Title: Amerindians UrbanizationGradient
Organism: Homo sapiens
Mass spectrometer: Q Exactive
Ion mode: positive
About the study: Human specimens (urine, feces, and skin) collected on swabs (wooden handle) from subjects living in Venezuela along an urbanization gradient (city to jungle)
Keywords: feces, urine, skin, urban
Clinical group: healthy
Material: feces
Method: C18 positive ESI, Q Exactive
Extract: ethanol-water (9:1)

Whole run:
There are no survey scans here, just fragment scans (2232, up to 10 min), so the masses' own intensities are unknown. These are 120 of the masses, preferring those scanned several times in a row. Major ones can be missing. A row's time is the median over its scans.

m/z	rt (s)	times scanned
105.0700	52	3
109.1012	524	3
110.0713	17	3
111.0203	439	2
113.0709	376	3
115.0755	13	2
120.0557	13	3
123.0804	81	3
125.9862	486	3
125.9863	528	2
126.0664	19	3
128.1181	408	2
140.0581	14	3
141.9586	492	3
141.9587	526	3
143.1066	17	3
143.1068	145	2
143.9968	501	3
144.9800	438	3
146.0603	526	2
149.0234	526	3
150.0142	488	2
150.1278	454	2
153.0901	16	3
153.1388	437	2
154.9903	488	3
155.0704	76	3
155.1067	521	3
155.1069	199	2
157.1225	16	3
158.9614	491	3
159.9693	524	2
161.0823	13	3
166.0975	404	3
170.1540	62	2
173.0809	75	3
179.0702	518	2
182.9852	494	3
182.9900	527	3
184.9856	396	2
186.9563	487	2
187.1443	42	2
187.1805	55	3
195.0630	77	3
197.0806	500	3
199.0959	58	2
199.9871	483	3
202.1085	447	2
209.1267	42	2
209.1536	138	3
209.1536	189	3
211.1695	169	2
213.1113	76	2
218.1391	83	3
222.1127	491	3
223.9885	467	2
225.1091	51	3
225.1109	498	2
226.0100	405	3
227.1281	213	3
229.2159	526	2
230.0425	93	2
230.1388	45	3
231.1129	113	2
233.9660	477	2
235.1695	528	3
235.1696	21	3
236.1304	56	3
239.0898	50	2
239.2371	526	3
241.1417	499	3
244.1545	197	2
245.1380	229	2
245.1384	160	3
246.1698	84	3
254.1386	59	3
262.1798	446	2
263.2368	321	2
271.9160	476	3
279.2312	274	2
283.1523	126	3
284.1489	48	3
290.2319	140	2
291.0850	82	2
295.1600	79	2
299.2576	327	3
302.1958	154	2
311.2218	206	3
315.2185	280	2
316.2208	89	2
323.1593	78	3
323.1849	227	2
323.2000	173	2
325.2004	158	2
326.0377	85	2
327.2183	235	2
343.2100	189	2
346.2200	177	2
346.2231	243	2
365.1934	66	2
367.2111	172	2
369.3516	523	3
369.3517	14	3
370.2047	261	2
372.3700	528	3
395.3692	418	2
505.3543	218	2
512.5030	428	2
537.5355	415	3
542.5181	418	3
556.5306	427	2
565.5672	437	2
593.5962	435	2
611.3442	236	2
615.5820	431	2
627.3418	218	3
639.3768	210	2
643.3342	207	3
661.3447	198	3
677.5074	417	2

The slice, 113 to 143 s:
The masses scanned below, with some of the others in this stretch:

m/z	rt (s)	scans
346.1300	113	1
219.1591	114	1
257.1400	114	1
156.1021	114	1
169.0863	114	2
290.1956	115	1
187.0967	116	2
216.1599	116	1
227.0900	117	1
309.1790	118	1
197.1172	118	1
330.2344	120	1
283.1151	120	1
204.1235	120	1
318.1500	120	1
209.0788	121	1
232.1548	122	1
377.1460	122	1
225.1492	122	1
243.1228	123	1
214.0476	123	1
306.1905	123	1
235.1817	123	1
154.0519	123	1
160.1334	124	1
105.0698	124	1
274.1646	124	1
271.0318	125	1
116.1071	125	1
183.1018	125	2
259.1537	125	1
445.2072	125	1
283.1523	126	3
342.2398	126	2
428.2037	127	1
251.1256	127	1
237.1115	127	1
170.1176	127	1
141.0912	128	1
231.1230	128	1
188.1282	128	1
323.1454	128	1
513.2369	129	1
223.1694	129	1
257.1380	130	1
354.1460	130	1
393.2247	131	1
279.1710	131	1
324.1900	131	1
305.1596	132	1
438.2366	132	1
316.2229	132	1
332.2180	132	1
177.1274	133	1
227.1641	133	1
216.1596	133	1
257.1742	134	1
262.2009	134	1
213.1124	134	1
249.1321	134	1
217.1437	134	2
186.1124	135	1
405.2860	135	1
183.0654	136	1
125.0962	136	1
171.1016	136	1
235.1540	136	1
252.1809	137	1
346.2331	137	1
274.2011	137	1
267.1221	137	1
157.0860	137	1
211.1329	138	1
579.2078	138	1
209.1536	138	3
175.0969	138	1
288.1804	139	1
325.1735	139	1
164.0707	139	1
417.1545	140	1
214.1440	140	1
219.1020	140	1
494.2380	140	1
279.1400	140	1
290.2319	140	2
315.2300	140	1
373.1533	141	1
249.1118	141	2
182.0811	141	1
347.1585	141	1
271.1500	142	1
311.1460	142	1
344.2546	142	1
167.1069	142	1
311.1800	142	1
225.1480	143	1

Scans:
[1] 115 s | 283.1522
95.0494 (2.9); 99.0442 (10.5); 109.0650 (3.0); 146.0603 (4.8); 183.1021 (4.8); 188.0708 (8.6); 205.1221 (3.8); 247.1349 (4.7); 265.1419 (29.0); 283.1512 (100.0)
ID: Tentative composition C13H24NaO5+. A better scan would help confirm this.
Peaks: 283.1512 = precursor; 265.1419 = C13H22NaO4+ (H2O lost); 205.1221 = C13H17O2+; 183.1021 = C10H15O3+; 109.0650 = C7H9O+; 99.0442 = C5H7O2+; 95.0494 = C6H7O+

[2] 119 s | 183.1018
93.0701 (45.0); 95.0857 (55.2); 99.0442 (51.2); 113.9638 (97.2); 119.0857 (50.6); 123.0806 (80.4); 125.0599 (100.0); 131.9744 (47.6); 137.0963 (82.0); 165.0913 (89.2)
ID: C10H15O3+; most likely C10H14O3 as [M+H]+. No structure assigned.
Peaks: 165.0913 = C10H13O2+ (H2O lost); 137.0963 = C9H13O+ (CH2O2 lost); 125.0599 = C7H9O2+ (C3H6O lost); 123.0806 = C8H11O+ (C2H4O2 lost); 119.0857 = C9H11+ (CH2O2 + H2O lost); 99.0442 = C5H7O2+ (C5H8O lost); 95.0857 = C7H11+ (C3H4O3 lost); 93.0701 = C7H9+ (C3H6O3 lost)

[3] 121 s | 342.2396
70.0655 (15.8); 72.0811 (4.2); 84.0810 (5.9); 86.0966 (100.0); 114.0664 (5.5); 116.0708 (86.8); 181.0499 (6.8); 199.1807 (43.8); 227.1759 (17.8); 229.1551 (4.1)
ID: [M+H]+ of C17H31N3O4; a weak lead is Ile-Ile-Pro, CCC(C)C(N)C(=O)NC(C(=O)N1CCCC1C(=O)O)C(C)CC or something close to it.
Structure candidates for C17H31N3O4 [M+H]+, most likely first: Ile-Ile-Pro, CCC(C)C(N)C(=O)NC(C(=O)N1CCCC1C(=O)O)C(C)CC: 0.25; Ile-Leu-Pro, CCC(C)C(N)C(=O)NC(CC(C)C)C(=O)N1CCCC1C(=O)O: 0.08; Leu-Ile-Pro, CCC(C)C(NC(=O)C(N)CC(C)C)C(=O)N1CCCC1C(=O)O: 0.05; Leu-Leu-Pro, CC(C)CC(N)C(=O)NC(CC(C)C)C(=O)N1CCCC1C(=O)O: 0.05; something else: 0.57
Peaks: 229.1551 = C11H21N2O3+; 227.1759 = C12H23N2O2+; 199.1807 = C11H23N2O+; 181.0499 = C9H9O4+; 116.0708 = C5H10NO2+; 114.0664 = C4H8N3O+; 86.0966 = C5H12N+; 84.0810 = C5H10N+; 72.0811 = C4H10N+; 70.0655 = C4H8N+

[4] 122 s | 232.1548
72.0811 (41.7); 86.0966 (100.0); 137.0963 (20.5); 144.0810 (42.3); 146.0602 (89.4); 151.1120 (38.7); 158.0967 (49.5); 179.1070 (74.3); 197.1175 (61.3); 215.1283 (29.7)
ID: Composition C11H22NO4+; not identified further.
Peaks: 215.1283 = C11H19O4+ (NH3 lost); 197.1175 = C11H17O3+ (H2O + NH3 lost); 179.1070 = C11H15O2+ (2 H2O + NH3 lost); 151.1120 = C10H15O+; 137.0963 = C9H13O+

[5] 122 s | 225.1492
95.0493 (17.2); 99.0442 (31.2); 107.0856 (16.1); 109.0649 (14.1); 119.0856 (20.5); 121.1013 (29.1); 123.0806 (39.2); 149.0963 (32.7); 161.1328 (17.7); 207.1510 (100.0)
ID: C13H21O3+; most likely C13H20O3 as [M+H]+. No structure assigned.
Peaks: 161.1328 = C12H17+ (CH2O2 + H2O lost); 149.0963 = C10H13O+ (C3H8O2 lost); 123.0806 = C8H11O+; 119.0856 = C9H11+; 109.0649 = C7H9O+; 107.0856 = C8H11+; 99.0442 = C5H7O2+; 95.0493 = C6H7O+

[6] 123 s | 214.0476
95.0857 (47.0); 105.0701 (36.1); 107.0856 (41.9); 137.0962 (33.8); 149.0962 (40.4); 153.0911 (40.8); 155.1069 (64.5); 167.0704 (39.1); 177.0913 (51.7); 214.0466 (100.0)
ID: Composition C10H9NNaO3+; not identified further. Another ion of the same compound would help confirm this. Much of the strong signal is not assigned to this ion.

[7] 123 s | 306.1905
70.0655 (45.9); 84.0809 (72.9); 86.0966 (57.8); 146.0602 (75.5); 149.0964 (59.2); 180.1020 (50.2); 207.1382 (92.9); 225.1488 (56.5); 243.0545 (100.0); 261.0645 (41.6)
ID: Tentative composition C14H28NO6+. Another ion of the same compound would help confirm this.
Peaks: 225.1488 = C13H21O3+; 207.1382 = C13H19O2+; 149.0964 = C10H13O+; 146.0602 = C9H8NO+; 86.0966 = C5H12N+; 84.0809 = C5H10N+; 70.0655 = C4H8N+

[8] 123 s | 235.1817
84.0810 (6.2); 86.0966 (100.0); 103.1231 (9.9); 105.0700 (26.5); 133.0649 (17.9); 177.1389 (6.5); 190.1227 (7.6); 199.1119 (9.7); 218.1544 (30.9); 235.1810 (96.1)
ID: C14H23N2O+; most likely C14H22N2O as [M+H]+. No structure assigned.
Structure candidates for C14H22N2O [M+H]+, most likely first: N-(5-aminopentyl)-3-phenylpropanamide, NCCCCCNC(=O)CCc1ccccc1 (in silico): 0.13; N-(5-aminopentyl)-2-(4-methylphenyl)acetamide, Cc1ccc(CC(=O)NCCCCCN)cc1: 0.04; something else: 0.83
Peaks: 235.1810 = precursor; 218.1544 = C14H20NO+ (NH3 lost); 190.1227 = C12H16NO+ (C2H7N lost); 177.1389 = C11H17N2+ (C3H6O lost); 133.0649 = C9H9O+; 105.0700 = C8H9+; 103.1231 = C5H15N2+; 86.0966 = C5H12N+; 84.0810 = C5H10N+

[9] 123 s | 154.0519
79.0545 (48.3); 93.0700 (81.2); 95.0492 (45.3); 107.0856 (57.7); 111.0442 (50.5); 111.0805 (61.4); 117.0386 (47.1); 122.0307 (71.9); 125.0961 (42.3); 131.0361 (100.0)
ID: Fragments with one fitting formula: 79.0545 C6H7+. No formula scored well. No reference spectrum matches.

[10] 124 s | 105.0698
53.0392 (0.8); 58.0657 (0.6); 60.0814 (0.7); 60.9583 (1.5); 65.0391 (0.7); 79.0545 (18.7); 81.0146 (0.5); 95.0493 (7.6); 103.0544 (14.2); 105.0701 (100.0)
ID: Composition C8H9+; not identified further.

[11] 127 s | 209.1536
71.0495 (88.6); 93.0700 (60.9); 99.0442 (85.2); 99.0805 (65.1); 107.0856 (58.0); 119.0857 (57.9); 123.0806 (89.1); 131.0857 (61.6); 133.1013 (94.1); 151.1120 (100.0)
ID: Composition C13H21O2+; not identified further.
Peaks: 151.1120 = C10H15O+ (C3H6O lost); 133.1013 = C10H13+ (C3H8O2 lost); 131.0857 = C10H11+; 123.0806 = C8H11O+ (C5H10O lost); 119.0857 = C9H11+ (C4H10O2 lost); 107.0856 = C8H11+; 99.0805 = C6H11O+; 99.0442 = C5H7O2+; 93.0700 = C7H9+; 71.0495 = C4H7O+

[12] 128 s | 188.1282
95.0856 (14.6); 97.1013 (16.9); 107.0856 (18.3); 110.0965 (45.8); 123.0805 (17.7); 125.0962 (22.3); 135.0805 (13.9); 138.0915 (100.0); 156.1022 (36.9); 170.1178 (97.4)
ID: C9H18NO3+; most likely C9H17NO3 as [M+H]+. No structure assigned.
Peaks: 170.1178 = C9H16NO2+ (H2O lost); 156.1022 = C8H14NO2+ (CH4O lost); 138.0915 = C8H12NO+; 135.0805 = C9H11O+ (2 H2O + NH3 lost); 125.0962 = C8H13O+ (CH5NO2 lost); 123.0805 = C8H11O+; 110.0965 = C7H12N+ (C2H6O3 lost); 107.0856 = C8H11+; 97.1013 = C7H13+ (C2H5NO3 lost); 95.0856 = C7H11+ (C2H7NO3 lost)

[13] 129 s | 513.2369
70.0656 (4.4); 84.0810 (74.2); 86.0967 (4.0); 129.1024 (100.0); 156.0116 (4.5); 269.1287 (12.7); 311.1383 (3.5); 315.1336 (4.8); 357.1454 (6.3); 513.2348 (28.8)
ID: Tentative composition C26H33N4O7+.
Peaks: 513.2348 = precursor; 357.1454 = C19H21N2O5+; 315.1336 = C17H19N2O4+; 269.1287 = C16H17N2O2+; 129.1024 = C6H13N2O+; 86.0967 = C5H12N+; 84.0810 = C5H10N+; 70.0656 = C4H8N+

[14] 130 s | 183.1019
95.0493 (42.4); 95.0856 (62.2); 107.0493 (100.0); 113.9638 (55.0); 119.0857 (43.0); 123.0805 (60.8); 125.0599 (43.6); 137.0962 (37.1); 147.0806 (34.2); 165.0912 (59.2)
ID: Composition C10H15O3+; not identified further.
Peaks: 165.0912 = C10H13O2+ (H2O lost); 147.0806 = C10H11O+ (2 H2O lost); 137.0962 = C9H13O+ (CH2O2 lost); 125.0599 = C7H9O2+ (C3H6O lost); 123.0805 = C8H11O+ (C2H4O2 lost); 119.0857 = C9H11+ (CH2O2 + H2O lost); 107.0493 = C7H7O+ (C3H8O2 lost); 95.0856 = C7H11+ (C3H4O3 lost); 95.0493 = C6H7O+ (C4H8O2 lost)

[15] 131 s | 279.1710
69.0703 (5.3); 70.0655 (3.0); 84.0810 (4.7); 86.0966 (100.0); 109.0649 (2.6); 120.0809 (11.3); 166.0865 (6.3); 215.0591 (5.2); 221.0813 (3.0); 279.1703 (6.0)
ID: Tentative: H-Leu-Phe-OH (C15H22N2O3, [M+H]+), CC(C)CC(N)C(=O)NC(Cc1ccccc1)C(=O)O, or a close isomer.
Peaks: 279.1703 = precursor; 166.0865 = C9H12NO2+; 120.0809 = C8H10N+; 86.0966 = C5H12N+; 69.0703 = C5H9+

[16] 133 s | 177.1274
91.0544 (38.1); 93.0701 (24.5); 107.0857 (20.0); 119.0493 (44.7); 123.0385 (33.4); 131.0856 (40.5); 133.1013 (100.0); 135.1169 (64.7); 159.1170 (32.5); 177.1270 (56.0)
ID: Composition C12H17O+; not identified further.
Peaks: 177.1270 = precursor; 159.1170 = C12H15+ (H2O lost); 135.1169 = C10H15+ (C2H2O lost); 133.1013 = C10H13+ (C2H4O lost); 131.0856 = C10H11+ (C2H6O lost); 119.0493 = C8H7O+ (C4H10 lost); 107.0857 = C8H11+ (C4H6O lost); 93.0701 = C7H9+ (C5H8O lost); 91.0544 = C7H7+ (C5H10O lost)

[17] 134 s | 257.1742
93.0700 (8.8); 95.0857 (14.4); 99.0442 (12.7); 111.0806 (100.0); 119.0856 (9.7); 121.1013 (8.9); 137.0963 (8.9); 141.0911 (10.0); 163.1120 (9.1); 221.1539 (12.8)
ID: Composition C14H25O4+; not identified further.
Peaks: 221.1539 = C14H21O2+ (2 H2O lost); 163.1120 = C11H15O+; 141.0911 = C8H13O2+; 137.0963 = C9H13O+; 119.0856 = C9H11+; 111.0806 = C7H11O+; 99.0442 = C5H7O2+; 95.0857 = C7H11+; 93.0700 = C7H9+

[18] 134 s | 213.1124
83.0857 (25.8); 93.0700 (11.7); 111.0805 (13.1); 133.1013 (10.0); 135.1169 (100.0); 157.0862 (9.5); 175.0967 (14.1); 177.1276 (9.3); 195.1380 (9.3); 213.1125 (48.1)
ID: Composition C11H17O4+; not identified further.
Peaks: 213.1125 = precursor; 175.0967 = C8H15O4+ (C3H2 lost); 157.0862 = C8H13O3+ (C3H4O lost); 135.1169 = C10H15+ (CH2O4 lost); 133.1013 = C10H13+ (CH4O4 lost); 111.0805 = C7H11O+; 93.0700 = C7H9+; 83.0857 = C6H11+

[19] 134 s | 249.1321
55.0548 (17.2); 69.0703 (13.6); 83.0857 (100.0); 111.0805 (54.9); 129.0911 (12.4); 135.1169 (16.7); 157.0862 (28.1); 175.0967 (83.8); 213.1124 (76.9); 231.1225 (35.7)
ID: A weak lead: MG 8:1;O2, C11H20O6, [M+H]+.
Peaks: 231.1225 = C11H19O5+ (H2O lost); 213.1124 = C11H17O4+ (2 H2O lost); 175.0967 = C8H15O4+ (C3H6O2 lost); 157.0862 = C8H13O3+ (C3H8O3 lost); 135.1169 = C10H15+; 129.0911 = C7H13O2+; 111.0805 = C7H11O+; 83.0857 = C6H11+; 69.0703 = C5H9+; 55.0548 = C4H7+

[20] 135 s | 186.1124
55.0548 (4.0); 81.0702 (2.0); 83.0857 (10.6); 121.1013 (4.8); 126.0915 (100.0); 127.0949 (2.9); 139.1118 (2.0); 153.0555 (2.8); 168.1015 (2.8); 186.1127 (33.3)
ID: Composition C9H16NO3+; not identified further.
Peaks: 186.1127 = precursor; 126.0915 = C7H12NO+ (C2H4O2 lost); 83.0857 = C6H11+

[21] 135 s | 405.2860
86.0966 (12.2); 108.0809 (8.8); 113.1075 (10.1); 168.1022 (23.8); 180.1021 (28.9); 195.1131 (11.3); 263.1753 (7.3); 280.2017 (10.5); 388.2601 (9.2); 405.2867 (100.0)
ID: Tentative composition C22H37N4O3+.
Peaks: 405.2867 = precursor; 388.2601 = C22H34N3O3+ (NH3 lost); 280.2017 = C15H26N3O2+; 263.1753 = C15H23N2O2+; 195.1131 = C10H15N2O2+; 180.1021 = C10H14NO2+; 168.1022 = C9H14NO2+; 113.1075 = C6H13N2+; 108.0809 = C7H10N+; 86.0966 = C5H12N+

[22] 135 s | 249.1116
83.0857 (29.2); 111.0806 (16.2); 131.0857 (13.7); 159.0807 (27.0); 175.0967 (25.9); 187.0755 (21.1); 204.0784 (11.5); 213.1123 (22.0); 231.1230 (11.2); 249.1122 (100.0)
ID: Composition C14H17O4+; not identified further.
Peaks: 249.1122 = precursor; 204.0784 = C12H12O3+•; 187.0755 = C12H11O2+ (C2H6O2 lost); 159.0807 = C11H11O+ (C3H6O3 lost); 131.0857 = C10H11+; 111.0806 = C7H11O+; 83.0857 = C6H11+

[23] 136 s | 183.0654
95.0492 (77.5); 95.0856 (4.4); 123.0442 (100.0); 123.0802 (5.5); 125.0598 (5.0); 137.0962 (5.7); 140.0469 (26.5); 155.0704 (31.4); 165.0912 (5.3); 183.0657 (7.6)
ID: C9H11O4+; most likely C9H10O4 as [M+H]+. No structure assigned.
Structure candidates for C9H10O4 [M+H]+, most likely first: Syringaldehyde, COc1cc(C=O)cc(OC)c1O: 0.29; 5-hydroxy-2,4-dimethoxybenzaldehyde, COc1cc(OC)c(C=O)cc1O: 0.03; 4-hydroxy-2,5-dimethoxybenzaldehyde, COc1cc(C=O)c(OC)cc1O: 0.03; something else: 0.65
Peaks: 183.0657 = precursor; 155.0704 = C8H11O3+ (CO lost); 140.0469 = C7H8O3+•; 125.0598 = C7H9O2+ (C2H2O2 lost); 123.0442 = C7H7O2+ (C2H4O2 lost); 95.0856 = C7H11+ (C2O4 lost); 95.0492 = C6H7O+ (C3H4O3 lost)

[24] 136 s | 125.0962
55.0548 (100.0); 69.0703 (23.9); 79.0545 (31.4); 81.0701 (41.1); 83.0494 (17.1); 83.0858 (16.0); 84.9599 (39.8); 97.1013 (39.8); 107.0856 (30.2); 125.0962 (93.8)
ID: Composition C8H13O+; not identified further. May be an in-source fragment.
Peaks: 125.0962 = precursor; 107.0856 = C8H11+ (H2O lost); 97.1013 = C7H13+ (CO lost); 83.0858 = C6H11+ (C2H2O lost); 83.0494 = C5H7O+ (C3H6 lost); 81.0701 = C6H9+ (C2H4O lost); 79.0545 = C6H7+ (C2H6O lost); 69.0703 = C5H9+ (C3H4O lost); 55.0548 = C4H7+ (C4H6O lost)

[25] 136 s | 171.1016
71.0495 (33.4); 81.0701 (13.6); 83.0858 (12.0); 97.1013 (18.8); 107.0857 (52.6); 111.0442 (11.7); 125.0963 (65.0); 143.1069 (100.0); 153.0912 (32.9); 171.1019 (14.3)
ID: Composition C9H15O3+; not identified further.
Peaks: 171.1019 = precursor; 153.0912 = C9H13O2+ (H2O lost); 143.1069 = C8H15O2+ (CO lost); 125.0963 = C8H13O+ (CH2O2 lost); 111.0442 = C6H7O2+ (C3H8O lost); 107.0857 = C8H11+ (CH2O2 + H2O lost); 97.1013 = C7H13+ (C2H2O3 lost); 83.0858 = C6H11+ (C3H4O3 lost); 81.0701 = C6H9+ (C3H6O3 lost); 71.0495 = C4H7O+

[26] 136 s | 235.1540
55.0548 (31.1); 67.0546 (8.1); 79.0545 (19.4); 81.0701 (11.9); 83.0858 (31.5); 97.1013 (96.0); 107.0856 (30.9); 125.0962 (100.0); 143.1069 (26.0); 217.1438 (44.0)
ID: A weak lead: MG 8:0;O, C11H22O5, [M+H]+.
Peaks: 217.1438 = C11H21O4+ (H2O lost); 143.1069 = C8H15O2+ (C3H8O3 lost); 125.0962 = C8H13O+; 107.0856 = C8H11+; 97.1013 = C7H13+; 83.0858 = C6H11+; 81.0701 = C6H9+; 79.0545 = C6H7+; 67.0546 = C5H7+; 55.0548 = C4H7+

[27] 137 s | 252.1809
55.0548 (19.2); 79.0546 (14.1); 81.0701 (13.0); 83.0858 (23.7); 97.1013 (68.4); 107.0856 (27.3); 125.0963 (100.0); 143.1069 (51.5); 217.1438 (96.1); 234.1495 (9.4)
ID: Comes out with scan 26, and together they fit one molecule, C11H22O5, as [M+H]+ there and [M+NH4]+ here. So this ion is probably C11H26NO5+.
Peaks: 217.1438 = C11H21O4+ (H2O + NH3 lost); 143.1069 = C8H15O2+; 125.0963 = C8H13O+; 107.0856 = C8H11+; 97.1013 = C7H13+; 83.0858 = C6H11+; 81.0701 = C6H9+; 79.0546 = C6H7+; 55.0548 = C4H7+

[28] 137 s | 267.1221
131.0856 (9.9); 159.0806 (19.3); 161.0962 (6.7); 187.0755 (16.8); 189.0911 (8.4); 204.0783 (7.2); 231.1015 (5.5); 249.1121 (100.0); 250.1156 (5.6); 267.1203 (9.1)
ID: Composition C14H19O5+; not identified further.
Peaks: 267.1203 = precursor; 249.1121 = C14H17O4+ (H2O lost); 231.1015 = C14H15O3+ (2 H2O lost); 189.0911 = C12H13O2+ (C2H6O3 lost); 187.0755 = C12H11O2+; 161.0962 = C11H13O+; 159.0806 = C11H11O+; 131.0856 = C10H11+

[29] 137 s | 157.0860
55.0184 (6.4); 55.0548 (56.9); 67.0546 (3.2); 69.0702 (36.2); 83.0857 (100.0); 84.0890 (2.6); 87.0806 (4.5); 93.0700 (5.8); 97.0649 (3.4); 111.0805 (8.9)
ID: Composition C8H13O3+; not identified further.
Peaks: 111.0805 = C7H11O+ (CH2O2 lost); 93.0700 = C7H9+ (CH2O2 + H2O lost); 87.0806 = C5H11O+ (C3H2O2 lost); 83.0857 = C6H11+ (C2H2O3 lost); 69.0702 = C5H9+ (C3H4O3 lost); 55.0548 = C4H7+; 55.0184 = C3H3O+

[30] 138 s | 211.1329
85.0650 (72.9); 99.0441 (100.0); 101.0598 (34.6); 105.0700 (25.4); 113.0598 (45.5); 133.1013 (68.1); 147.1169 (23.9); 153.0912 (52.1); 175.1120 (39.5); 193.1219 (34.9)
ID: Composition C12H19O3+; not identified further.
Peaks: 193.1219 = C12H17O2+ (H2O lost); 175.1120 = C12H15O+ (2 H2O lost); 153.0912 = C9H13O2+ (C3H6O lost); 147.1169 = C11H15+ (CH2O2 + H2O lost); 133.1013 = C10H13+ (C2H6O3 lost); 113.0598 = C6H9O2+ (C6H10O lost); 105.0700 = C8H9+; 101.0598 = C5H9O2+; 99.0441 = C5H7O2+; 85.0650 = C5H9O+

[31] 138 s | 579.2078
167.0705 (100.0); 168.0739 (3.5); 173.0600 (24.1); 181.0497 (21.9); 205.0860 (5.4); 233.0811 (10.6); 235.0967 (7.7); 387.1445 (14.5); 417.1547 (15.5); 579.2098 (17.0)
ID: Composition C28H35O13+; not identified further. Class: Lignan glycosides.
Structure candidates for C28H36O14 [M+H-H2O]+, most likely first: COc1cc(C2OCC3(OC4OC(CO)C(O)C(O)C4O)C(c4cc(OC)c(O)c(OC)c4)OCC23)cc(OC)c1O: 0.15; something else: 0.85
Peaks: 579.2098 = precursor; 417.1547 = C22H25O8+; 387.1445 = C21H23O7+; 235.0967 = C13H15O4+; 233.0811 = C13H13O4+; 205.0860 = C12H13O3+; 181.0497 = C9H9O4+; 173.0600 = C11H9O2+; 167.0705 = C9H11O3+

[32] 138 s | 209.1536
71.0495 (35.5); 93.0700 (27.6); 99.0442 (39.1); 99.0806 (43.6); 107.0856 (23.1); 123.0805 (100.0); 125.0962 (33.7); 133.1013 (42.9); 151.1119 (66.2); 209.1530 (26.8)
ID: The ion is best explained as C13H21O2+.
Peaks: 209.1530 = precursor; 151.1119 = C10H15O+ (C3H6O lost); 133.1013 = C10H13+ (C3H8O2 lost); 125.0962 = C8H13O+ (C5H8O lost); 123.0805 = C8H11O+ (C5H10O lost); 107.0856 = C8H11+; 99.0806 = C6H11O+; 99.0442 = C5H7O2+; 93.0700 = C7H9+; 71.0495 = C4H7O+

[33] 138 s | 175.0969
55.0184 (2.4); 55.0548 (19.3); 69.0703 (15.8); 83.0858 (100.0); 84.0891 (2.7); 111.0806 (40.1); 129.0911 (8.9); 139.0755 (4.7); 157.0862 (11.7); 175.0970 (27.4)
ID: Level 2: Suberic acid | C8H14O4 | [M+H]+ | O=C(O)CCCCCCC(=O)O In shorthand, FA 8:1;O2.
Peaks: 175.0970 = precursor; 157.0862 = C8H13O3+ (H2O lost); 139.0755 = C8H11O2+ (2 H2O lost); 129.0911 = C7H13O2+ (CH2O2 lost); 111.0806 = C7H11O+ (CH2O2 + H2O lost); 83.0858 = C6H11+ (C2H4O4 lost); 69.0703 = C5H9+; 55.0548 = C4H7+; 55.0184 = C3H3O+

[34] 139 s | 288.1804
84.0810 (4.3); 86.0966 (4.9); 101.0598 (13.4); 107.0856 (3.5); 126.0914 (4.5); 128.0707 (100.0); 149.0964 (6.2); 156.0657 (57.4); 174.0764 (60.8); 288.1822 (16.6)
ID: C14H26NO5+; most likely C14H25NO5 as [M+H]+. No structure assigned.
Peaks: 288.1822 = precursor; 174.0764 = C7H12NO4+; 156.0657 = C7H10NO3+; 149.0964 = C10H13O+; 128.0707 = C6H10NO2+; 126.0914 = C7H12NO+; 101.0598 = C5H9O2+; 86.0966 = C5H12N+; 84.0810 = C5H10N+

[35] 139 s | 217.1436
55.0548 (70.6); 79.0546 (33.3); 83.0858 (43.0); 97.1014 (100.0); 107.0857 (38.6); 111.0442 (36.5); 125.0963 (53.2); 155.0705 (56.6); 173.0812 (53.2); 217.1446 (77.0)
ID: Comes out with scan 26, and together they fit one molecule, C11H22O5, as [M+H]+ there and [M+H-H2O]+ here. That would make the ion C11H21O4+.
Peaks: 217.1446 = precursor; 173.0812 = C8H13O4+ (C3H8 lost); 155.0705 = C8H11O3+; 125.0963 = C8H13O+ (C3H8O3 lost); 111.0442 = C6H7O2+; 107.0857 = C8H11+; 97.1014 = C7H13+; 83.0858 = C6H11+; 79.0546 = C6H7+; 55.0548 = C4H7+

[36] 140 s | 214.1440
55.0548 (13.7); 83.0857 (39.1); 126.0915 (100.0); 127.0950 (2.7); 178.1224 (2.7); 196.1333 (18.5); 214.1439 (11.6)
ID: Composition C11H20NO3+; not identified further.
Peaks: 214.1439 = precursor; 196.1333 = C11H18NO2+ (H2O lost); 126.0915 = C7H12NO+ (C4H8O2 lost); 83.0857 = C6H11+; 55.0548 = C4H7+

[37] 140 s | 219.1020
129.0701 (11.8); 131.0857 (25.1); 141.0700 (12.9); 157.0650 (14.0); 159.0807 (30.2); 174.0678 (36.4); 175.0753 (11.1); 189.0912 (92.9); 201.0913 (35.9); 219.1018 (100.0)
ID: Composition C13H15O3+; not identified further.
Peaks: 219.1018 = precursor; 201.0913 = C13H13O2+ (H2O lost); 189.0912 = C12H13O2+ (CH2O lost); 175.0753 = C11H11O2+ (C2H4O lost); 174.0678 = C11H10O2+•; 159.0807 = C11H11O+ (C2H4O2 lost); 157.0650 = C11H9O+ (C2H6O2 lost); 141.0700 = C11H9+ (C2H6O3 lost); 131.0857 = C10H11+ (C3H4O3 lost); 129.0701 = C10H9+ (C3H6O3 lost)

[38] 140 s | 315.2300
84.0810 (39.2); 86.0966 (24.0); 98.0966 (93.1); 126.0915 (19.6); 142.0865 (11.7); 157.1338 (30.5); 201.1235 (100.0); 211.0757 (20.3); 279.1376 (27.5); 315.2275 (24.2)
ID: Composition C16H31N2O4+; not identified further.
Peaks: 315.2275 = precursor; 201.1235 = C9H17N2O3+; 157.1338 = C8H17N2O+; 142.0865 = C7H12NO2+; 126.0915 = C7H12NO+; 98.0966 = C6H12N+; 86.0966 = C5H12N+; 84.0810 = C5H10N+

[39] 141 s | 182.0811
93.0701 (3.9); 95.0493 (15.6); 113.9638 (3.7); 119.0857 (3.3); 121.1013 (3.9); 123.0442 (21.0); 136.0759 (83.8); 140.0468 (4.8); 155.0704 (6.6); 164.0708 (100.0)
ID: Composition C9H12NO3+; not identified further.
Peaks: 164.0708 = C9H10NO2+ (H2O lost); 155.0704 = C8H11O3+ (HCN lost); 136.0759 = C8H10NO+ (CH2O2 lost); 123.0442 = C7H7O2+ (C2H5NO lost); 95.0493 = C6H7O+ (C3H5NO2 lost)

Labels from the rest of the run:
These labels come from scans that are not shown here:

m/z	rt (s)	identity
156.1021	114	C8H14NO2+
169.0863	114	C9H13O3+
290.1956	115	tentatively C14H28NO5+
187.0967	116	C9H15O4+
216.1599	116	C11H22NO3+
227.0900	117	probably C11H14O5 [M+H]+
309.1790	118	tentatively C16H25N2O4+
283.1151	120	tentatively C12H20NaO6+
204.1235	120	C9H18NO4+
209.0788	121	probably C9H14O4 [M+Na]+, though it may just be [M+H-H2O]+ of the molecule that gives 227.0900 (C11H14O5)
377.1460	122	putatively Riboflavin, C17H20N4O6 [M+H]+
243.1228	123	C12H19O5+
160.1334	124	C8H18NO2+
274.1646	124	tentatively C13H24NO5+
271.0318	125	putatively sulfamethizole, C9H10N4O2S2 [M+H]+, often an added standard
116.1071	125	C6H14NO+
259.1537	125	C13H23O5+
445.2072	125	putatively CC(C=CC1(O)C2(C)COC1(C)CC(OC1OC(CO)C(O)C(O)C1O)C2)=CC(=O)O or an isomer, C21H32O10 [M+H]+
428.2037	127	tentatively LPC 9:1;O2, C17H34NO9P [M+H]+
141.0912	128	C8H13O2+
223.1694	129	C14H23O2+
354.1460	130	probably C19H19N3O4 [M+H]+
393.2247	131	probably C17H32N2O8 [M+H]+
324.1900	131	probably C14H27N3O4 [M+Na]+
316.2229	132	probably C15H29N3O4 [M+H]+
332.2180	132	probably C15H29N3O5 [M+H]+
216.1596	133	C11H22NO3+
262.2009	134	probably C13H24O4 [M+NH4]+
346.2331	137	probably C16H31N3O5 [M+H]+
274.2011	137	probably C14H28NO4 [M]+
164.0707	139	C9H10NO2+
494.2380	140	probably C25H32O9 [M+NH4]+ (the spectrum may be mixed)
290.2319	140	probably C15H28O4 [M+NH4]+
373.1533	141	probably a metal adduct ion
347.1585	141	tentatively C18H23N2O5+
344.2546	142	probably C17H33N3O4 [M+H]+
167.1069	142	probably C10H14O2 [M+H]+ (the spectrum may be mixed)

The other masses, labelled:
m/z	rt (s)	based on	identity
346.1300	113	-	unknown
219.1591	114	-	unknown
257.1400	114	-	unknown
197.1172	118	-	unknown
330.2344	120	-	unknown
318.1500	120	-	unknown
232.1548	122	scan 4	C11H22NO4+
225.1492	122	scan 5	probably C13H20O3 [M+H]+
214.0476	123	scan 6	probably C10H9NNaO3+ (the spectrum may be mixed)
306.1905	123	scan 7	tentatively C14H28NO6+
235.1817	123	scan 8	probably C14H22N2O [M+H]+
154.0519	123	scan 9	unknown
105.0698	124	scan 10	probably C8H9+
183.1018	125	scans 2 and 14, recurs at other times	probably C10H14O3 [M+H]+ (perhaps background, or a peak's tail)
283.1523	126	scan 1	tentatively C13H24NaO5+
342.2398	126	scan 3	tentatively Ile-Ile-Pro or an isomer, C17H31N3O4 [M+H]+
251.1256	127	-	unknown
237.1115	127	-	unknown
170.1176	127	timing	probably [M+H-H2O]+ of the molecule that gives 188.1282 (C9H17NO3)
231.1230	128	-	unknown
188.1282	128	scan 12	probably C9H17NO3 [M+H]+
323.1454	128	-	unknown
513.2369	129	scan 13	tentatively C26H33N4O7+
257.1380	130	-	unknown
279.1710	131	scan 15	tentatively H-Leu-Phe-OH or an isomer, C15H22N2O3 [M+H]+
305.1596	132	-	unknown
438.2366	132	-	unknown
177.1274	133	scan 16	C12H17O+
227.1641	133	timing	probably [M+H-H2O]+ of the molecule that gives 262.2009 (C13H24O4)
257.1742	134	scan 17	C14H25O4+
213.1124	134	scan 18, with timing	probably [M+H-2H2O]+ of the molecule that gives 249.1321 (tentatively MG 8:1;O2)
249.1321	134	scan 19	tentatively MG 8:1;O2, C11H20O6 [M+H]+
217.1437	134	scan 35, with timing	probably [M+H-H2O]+ of the molecule that gives 235.1540 (tentatively MG 8:0;O)
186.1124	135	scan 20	C9H16NO3+
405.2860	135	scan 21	tentatively C22H37N4O3+
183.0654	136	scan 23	probably C9H10O4 [M+H]+
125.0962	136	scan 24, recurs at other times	C8H13O+ (perhaps background, or a peak's tail)
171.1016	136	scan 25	C9H15O3+
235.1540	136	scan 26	tentatively MG 8:0;O, C11H22O5 [M+H]+
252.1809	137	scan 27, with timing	probably [M+NH4]+ of the molecule that gives 235.1540 (tentatively MG 8:0;O)
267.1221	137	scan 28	C14H19O5+
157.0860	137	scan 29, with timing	probably [M+H-H2O]+ of the molecule that gives 175.0969 (putatively Suberic acid)
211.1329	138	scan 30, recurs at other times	C12H19O3+ (perhaps background, or a peak's tail)
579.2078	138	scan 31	C28H35O13+
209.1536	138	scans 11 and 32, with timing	probably [M+H-2H2O]+ of the molecule that gives 262.2009 (C13H24O4)
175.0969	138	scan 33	putatively Suberic acid, C8H14O4 [M+H]+
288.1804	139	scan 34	probably C14H25NO5 [M+H]+
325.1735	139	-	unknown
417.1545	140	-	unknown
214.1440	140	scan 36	C11H20NO3+
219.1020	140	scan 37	C13H15O3+
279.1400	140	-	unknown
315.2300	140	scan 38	C16H31N2O4+
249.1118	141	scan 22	C14H17O4+
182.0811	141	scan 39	C9H12NO3+
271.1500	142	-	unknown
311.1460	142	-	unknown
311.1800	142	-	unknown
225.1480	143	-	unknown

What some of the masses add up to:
- At 128 s, 2 masses probably come from one molecule, C9H17NO3: 188.1282 [M+H]+ and 170.1176 [M+H-H2O]+.
- At 134 s, 3 masses probably come from one molecule, C13H24O4: 262.2009 [M+NH4]+, 227.1641 [M+H-H2O]+ and 209.1536 [M+H-2H2O]+.
- At 134 s, 2 masses probably come from one molecule, tentatively MG 8:1;O2 (C11H20O6): 249.1321 [M+H]+ and 213.1124 [M+H-2H2O]+.
- At 136 s, 3 masses probably come from one molecule, tentatively MG 8:0;O (C11H22O5): 235.1540 [M+H]+, 252.1809 [M+NH4]+ and 217.1437 [M+H-H2O]+.
- At 138 s, 2 masses probably come from one molecule, putatively Suberic acid (C8H14O4): 175.0969 [M+H]+ and 157.0860 [M+H-H2O]+.